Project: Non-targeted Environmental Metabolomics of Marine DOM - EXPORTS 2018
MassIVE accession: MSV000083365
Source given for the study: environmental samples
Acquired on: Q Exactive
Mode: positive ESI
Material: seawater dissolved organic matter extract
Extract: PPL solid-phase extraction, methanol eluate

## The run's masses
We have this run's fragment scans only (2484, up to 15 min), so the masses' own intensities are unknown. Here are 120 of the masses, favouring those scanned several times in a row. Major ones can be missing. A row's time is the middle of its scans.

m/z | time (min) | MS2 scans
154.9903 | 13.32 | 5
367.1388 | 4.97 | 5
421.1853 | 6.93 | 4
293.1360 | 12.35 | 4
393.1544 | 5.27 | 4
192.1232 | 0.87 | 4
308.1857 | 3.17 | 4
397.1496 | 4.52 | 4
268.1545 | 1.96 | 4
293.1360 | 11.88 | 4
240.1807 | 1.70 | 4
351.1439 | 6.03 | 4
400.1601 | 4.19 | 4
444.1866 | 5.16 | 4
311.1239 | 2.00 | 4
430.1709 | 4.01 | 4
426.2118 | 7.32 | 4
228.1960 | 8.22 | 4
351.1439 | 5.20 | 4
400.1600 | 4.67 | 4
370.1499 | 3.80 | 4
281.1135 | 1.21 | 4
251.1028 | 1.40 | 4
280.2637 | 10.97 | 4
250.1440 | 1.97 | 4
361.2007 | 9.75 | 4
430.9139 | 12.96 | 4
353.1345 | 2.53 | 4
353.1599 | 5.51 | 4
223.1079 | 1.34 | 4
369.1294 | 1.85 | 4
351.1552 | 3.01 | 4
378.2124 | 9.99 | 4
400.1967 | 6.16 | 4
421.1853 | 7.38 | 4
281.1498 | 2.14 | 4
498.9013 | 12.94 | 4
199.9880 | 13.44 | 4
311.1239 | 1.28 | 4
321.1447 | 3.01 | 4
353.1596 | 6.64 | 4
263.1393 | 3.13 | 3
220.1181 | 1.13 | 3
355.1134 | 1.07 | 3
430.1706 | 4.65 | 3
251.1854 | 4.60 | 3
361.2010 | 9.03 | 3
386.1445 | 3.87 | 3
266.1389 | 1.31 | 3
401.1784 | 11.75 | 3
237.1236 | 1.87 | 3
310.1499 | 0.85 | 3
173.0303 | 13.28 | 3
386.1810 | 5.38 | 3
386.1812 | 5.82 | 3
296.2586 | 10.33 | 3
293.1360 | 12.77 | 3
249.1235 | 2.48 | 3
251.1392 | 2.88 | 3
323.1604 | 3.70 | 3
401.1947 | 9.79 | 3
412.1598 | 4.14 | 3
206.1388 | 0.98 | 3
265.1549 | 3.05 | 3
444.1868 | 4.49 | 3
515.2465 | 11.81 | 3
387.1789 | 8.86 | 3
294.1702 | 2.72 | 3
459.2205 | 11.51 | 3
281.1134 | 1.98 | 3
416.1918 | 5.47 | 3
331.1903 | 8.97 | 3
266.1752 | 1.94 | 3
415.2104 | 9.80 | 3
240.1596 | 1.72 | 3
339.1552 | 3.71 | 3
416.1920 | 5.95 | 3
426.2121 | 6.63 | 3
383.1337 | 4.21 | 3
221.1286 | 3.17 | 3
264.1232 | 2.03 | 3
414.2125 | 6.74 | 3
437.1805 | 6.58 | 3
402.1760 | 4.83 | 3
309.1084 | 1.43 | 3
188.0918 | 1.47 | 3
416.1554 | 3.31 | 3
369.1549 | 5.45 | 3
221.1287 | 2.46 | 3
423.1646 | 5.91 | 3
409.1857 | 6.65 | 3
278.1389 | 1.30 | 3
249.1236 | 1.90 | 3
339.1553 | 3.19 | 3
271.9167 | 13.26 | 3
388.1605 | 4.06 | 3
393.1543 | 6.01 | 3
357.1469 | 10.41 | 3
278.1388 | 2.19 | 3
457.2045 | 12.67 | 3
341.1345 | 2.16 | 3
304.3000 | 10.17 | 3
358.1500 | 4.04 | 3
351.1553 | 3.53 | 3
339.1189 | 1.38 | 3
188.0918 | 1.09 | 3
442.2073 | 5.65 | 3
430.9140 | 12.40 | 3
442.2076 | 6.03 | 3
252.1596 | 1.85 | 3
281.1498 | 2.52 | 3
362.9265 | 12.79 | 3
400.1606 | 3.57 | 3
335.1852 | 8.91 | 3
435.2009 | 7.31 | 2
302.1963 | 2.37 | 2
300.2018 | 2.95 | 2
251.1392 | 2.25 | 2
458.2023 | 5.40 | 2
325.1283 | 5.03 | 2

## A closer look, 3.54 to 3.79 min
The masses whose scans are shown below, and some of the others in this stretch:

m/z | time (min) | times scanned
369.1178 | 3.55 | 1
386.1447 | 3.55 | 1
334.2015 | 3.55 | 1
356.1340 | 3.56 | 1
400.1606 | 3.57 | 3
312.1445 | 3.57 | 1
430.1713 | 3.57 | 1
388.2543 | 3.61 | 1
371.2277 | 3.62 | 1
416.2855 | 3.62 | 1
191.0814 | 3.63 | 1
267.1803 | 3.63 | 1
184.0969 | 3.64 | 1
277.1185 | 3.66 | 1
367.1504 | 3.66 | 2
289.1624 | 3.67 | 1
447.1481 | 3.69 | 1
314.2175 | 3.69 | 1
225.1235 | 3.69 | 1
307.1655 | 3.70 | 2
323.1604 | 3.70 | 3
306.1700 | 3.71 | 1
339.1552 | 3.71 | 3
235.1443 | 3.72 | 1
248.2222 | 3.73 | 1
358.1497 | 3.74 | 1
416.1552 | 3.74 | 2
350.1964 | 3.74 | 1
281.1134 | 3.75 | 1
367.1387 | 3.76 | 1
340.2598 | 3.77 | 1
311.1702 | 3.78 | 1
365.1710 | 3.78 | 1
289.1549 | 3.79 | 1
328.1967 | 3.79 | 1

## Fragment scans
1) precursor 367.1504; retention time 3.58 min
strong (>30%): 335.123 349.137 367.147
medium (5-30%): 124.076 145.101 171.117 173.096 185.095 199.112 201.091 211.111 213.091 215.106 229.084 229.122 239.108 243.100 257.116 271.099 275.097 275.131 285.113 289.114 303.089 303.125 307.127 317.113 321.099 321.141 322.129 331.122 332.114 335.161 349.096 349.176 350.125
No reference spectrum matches. No confident formula. Losses from the precursor: NH3 to 350.125, CH4O to 335.123, H2O + NH3 to 332.114, CH3NO to 322.129. By mass alone: 171.117 C13H15+, 145.101 C11H13+, 124.076 C7H10NO+.

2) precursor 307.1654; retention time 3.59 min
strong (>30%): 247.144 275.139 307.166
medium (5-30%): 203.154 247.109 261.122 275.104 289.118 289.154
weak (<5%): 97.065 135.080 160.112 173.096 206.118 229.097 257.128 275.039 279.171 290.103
Best ion formula, uncertain: C16H23N2O4+.
Peaks: 307.166: C16H23N2O4+ (precursor); 289.154: C16H21N2O3+ loss of H2O; 279.171: C15H23N2O3+ loss of CO; 275.139: C15H19N2O3+ loss of CH4O; 257.128: C15H17N2O2+; 247.144: C14H19N2O2+ loss of C2H4O2; 229.097: C13H13N2O2+; 206.118: C12H16NO2+; 203.154: C13H19N2+; 173.096: C12H13O+; 160.112: C11H14N+; 135.080: C9H11O+; 97.065: C6H9O+

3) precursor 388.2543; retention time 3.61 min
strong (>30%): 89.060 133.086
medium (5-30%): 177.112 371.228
Best structure, with high confidence: Octaethylene glycol, OCCOCCOCCOCCOCCOCCOCCOCCO (C16H34O9, [M+NH4]+).
Chance of each structure for C16H34O9 [M+NH4]+: Octaethylene glycol, OCCOCCOCCOCCOCCOCCOCCOCCO 91%; other 9%
Peaks: 371.228: C16H35O9+ loss of NH3; 177.112: C8H17O4+ (*CCOCCOCCOCCO); 133.086: C6H13O3+ (*CCOCCOCCO); 89.060: C4H9O2+ (*CCOCCO)

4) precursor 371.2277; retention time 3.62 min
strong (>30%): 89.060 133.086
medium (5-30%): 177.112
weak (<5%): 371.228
Comes out with scan 3, and together they fit one molecule, C16H34O9, as [M+NH4]+ there and [M+H]+ here. [M+H]+ of C16H34O9; best candidate, uncertain: Octaethylene glycol, OCCOCCOCCOCCOCCOCCOCCOCCO.
Chance of each structure for C16H34O9 [M+H]+: Octaethylene glycol, OCCOCCOCCOCCOCCOCCOCCOCCO 65%; other 35%
Peaks: 371.228: C16H35O9+ (precursor); 177.112: C8H17O4+; 133.086: C6H13O3+; 89.060: C4H9O2+

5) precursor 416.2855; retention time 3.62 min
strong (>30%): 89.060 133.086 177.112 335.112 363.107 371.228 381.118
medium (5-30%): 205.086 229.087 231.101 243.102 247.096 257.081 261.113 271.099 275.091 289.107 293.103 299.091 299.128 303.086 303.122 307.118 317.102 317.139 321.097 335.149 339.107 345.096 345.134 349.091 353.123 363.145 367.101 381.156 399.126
Best ion formula, uncertain: C18H42NO9+. A better scan would help confirm this. Much of the strong signal is not assigned to this ion.

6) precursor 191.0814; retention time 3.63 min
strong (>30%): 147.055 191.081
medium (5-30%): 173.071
Best ion formula, uncertain: C10H11N2O2+.
Peaks: 191.081: C10H11N2O2+ (precursor); 173.071: C10H9N2O+ loss of H2O; 147.055: C8H7N2O+ loss of C2H4O

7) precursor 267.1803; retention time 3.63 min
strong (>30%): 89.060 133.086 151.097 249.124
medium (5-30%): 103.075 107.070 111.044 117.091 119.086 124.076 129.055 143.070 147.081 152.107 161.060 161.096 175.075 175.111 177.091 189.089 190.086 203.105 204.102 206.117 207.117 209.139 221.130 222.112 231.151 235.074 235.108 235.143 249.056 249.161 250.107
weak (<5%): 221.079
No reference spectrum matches. No confident formula. By mass alone: 152.107 C9H14NO+, 151.097 C6H15O4+, 133.086 C6H13O3+, 124.076 C7H10NO+, 117.091 C6H13O2+, 107.070 C4H11O3+, 103.075 C5H11O2+, 89.060 C4H9O2+. Commonly read as 133.086 (polyethylene glycol unit), 89.060 (polyethylene glycol unit), though other structures fit.

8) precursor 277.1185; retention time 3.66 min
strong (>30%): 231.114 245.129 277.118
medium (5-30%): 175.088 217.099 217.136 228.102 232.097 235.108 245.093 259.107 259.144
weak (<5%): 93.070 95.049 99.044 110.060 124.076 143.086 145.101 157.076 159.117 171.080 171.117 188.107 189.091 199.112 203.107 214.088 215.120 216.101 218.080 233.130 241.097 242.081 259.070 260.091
Composition C14H17N2O4+; not identified further.
Peaks: 277.118: C14H17N2O4+ (precursor); 259.107: C14H15N2O3+ loss of H2O; 245.093: C13H13N2O3+ loss of CH4O; 242.081: C14H12NO3+ loss of H2O + NH3; 241.097: C14H13N2O2+ loss of 2 H2O; 235.108: C12H15N2O3+ loss of C2H2O; 232.097: C13H14NO3+ loss of CH3NO; 231.114: C13H15N2O2+ loss of CH2O2; 218.080: C12H12NO3+ loss of C2H5NO; 216.101: C13H14NO2+ loss of CH3NO2; 203.107: C13H15O2+ loss of CH2N2O2; 189.091: C12H13O2+ loss of C2H4N2O2; 188.107: C12H14NO+ loss of C2H3NO3; 175.088: C10H11N2O+; 171.117: C13H15+; 171.080: C12H11O+; 159.117: C12H15+; 157.076: C10H9N2+; 145.101: C11H13+; 143.086: C11H11+; 124.076: C7H10NO+; 110.060: C6H8NO+; 99.044: C5H7O2+; 95.049: C6H7O+; 93.070: C7H9+

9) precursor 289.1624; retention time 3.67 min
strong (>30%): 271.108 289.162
Composition C12H26NaO6+; not identified further. Another ion of the same compound would help confirm this.

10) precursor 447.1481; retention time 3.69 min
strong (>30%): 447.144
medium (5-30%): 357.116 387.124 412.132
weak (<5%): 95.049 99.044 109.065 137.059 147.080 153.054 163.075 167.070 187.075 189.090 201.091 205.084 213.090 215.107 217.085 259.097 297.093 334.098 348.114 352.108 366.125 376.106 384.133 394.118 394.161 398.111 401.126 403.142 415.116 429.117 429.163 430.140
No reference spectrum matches. No confident formula. By mass alone: 109.065 C7H9O+, 99.044 C5H7O2+, 95.049 C6H7O+.

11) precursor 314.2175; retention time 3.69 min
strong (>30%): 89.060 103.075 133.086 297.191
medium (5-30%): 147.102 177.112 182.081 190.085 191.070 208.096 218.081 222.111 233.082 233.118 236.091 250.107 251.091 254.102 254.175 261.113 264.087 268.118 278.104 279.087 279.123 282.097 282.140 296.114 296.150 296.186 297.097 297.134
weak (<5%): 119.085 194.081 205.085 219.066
Likely formula C13H28O7 ([M+NH4]+, ion C13H32NO7+).
Chance of each structure for C13H28O7 [M+NH4]+: hexaethylene glycol monomethyl ether, COCCOCCOCCOCCOCCOCCO 46%; other 54%
Peaks: 297.191: C13H29O7+ loss of NH3; 147.102: C7H15O3+; 133.086: C6H13O3+; 119.085: C9H11+; 103.075: C5H11O2+; 89.060: C4H9O2+

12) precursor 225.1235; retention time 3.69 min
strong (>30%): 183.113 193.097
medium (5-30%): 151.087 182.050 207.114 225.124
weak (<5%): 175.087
Likely formula C11H16N2O3 ([M+H]+, ion C11H17N2O3+).
Peaks: 225.124: C11H17N2O3+ (precursor); 207.114: C11H15N2O2+ loss of H2O; 193.097: C10H13N2O2+ loss of CH4O; 183.113: C9H15N2O2+ loss of C2H2O; 175.087: C10H11N2O+; 151.087: C8H11N2O+ loss of C3H6O2

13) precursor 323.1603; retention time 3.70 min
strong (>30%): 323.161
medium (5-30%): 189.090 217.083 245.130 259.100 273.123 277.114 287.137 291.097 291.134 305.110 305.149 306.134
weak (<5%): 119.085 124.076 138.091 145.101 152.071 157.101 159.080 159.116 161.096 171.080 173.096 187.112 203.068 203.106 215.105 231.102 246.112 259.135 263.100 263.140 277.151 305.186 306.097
Best ion formula, uncertain: C16H23N2O5+.

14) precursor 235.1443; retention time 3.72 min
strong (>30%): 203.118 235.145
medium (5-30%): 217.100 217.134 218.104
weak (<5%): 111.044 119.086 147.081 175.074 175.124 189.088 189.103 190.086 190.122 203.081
Likely formula C13H18N2O2 ([M+H]+, ion C13H19N2O2+).
Peaks: 235.145: C13H19N2O2+ (precursor); 217.134: C13H17N2O+ loss of H2O; 203.118: C12H15N2O+ loss of CH4O; 190.122: C12H16NO+ loss of CH3NO; 190.086: C11H12NO2+ loss of C2H7N; 189.103: C11H13N2O+ loss of C2H6O; 175.124: C11H15N2+ loss of C2H4O2; 147.081: C10H11O+ loss of C3H8N2O; 119.086: C9H11+; 111.044: C6H7O2+

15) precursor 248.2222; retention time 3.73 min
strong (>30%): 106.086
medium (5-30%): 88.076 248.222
Likely formula C13H29NO3 ([M+H]+, ion C13H30NO3+).
Peaks: 248.222: C13H30NO3+ (precursor); 106.086: C4H12NO2+; 88.076: C4H10NO+

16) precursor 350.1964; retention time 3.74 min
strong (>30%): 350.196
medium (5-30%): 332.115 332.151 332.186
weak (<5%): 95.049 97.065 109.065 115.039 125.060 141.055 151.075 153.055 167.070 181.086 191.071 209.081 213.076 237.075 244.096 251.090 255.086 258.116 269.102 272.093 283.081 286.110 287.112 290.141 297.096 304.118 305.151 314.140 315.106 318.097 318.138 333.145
Best ion formula, uncertain: C19H28NO5+. A better scan would help confirm this.

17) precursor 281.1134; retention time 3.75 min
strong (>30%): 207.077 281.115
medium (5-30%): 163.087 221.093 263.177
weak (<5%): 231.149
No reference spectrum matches. Formula candidates: C13H17N2O5+, score 0.92. Top candidate: [M+H]+ of C13H16N2O5. Under C13H17N2O5+: fragments: 221.093 C11H13N2O3+, 207.077 C10H11N2O3+, 163.087 C9H11N2O+. Losses from the precursor: C2H4O2 to 221.093.

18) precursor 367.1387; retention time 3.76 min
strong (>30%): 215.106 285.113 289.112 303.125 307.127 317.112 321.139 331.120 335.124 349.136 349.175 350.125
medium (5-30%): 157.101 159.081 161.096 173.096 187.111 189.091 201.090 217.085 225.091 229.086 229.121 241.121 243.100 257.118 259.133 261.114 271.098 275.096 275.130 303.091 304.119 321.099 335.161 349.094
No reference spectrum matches. No confident formula. By mass alone: 161.096 C11H13O+, 157.101 C12H13+.

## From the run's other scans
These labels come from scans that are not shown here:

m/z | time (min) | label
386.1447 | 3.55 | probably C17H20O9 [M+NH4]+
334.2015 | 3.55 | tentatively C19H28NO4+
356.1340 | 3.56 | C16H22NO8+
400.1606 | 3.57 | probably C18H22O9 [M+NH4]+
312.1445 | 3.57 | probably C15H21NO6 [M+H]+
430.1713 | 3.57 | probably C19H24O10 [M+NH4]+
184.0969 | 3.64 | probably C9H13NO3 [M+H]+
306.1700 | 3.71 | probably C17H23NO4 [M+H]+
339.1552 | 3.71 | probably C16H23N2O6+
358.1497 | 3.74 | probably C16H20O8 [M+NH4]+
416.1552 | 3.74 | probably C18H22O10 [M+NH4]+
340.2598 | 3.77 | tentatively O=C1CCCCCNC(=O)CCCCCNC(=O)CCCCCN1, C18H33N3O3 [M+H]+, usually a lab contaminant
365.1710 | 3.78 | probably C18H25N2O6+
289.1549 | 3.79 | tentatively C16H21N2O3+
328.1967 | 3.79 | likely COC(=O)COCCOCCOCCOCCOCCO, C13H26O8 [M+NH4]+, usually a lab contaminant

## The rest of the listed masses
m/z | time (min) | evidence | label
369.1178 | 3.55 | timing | probably [M+H]+ of the molecule that gives 386.1447 (C17H20O9)
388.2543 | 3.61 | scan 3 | Octaethylene glycol, C16H34O9 [M+NH4]+, usually a lab contaminant
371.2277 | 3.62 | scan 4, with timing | probably [M+H]+ of the molecule that gives 388.2543 (Octaethylene glycol), usually a lab contaminant
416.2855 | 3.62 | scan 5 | tentatively C18H42NO9+ (the spectrum may be mixed), in a PEG-type series, so probably a contaminant
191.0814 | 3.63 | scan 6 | tentatively C10H11N2O2+
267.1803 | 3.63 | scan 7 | unknown
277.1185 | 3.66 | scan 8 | C14H17N2O4+
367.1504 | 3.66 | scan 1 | unknown
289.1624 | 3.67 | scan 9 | probably C12H26NaO6+
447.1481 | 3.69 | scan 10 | unknown
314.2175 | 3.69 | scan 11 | probably C13H28O7 [M+NH4]+
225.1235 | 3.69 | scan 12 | probably C11H16N2O3 [M+H]+
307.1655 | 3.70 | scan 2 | tentatively C16H23N2O4+
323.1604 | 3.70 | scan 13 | tentatively C16H23N2O5+
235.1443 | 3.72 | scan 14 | probably C13H18N2O2 [M+H]+
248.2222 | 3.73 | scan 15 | probably C13H29NO3 [M+H]+
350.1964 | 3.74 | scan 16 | tentatively C19H28NO5+
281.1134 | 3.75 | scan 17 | unknown
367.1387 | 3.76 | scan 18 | unknown
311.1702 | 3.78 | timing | probably [M+H]+ of the molecule that gives 328.1967 (likely COC(=O)COCCOCCOCCOCCOCCO), usually a lab contaminant

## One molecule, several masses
- At 3.55 min, 2 masses probably come from one molecule, C17H20O9: 386.1447 [M+NH4]+ and 369.1178 [M+H]+.
- At 3.61 min, 2 masses probably come from one molecule, Octaethylene glycol (C16H34O9), usually a lab contaminant: 388.2543 [M+NH4]+ and 371.2277 [M+H]+.
- At 3.79 min, 2 masses probably come from one molecule, likely COC(=O)COCCOCCOCCOCCOCCO (C13H26O8), usually a lab contaminant: 328.1967 [M+NH4]+ and 311.1702 [M+H]+.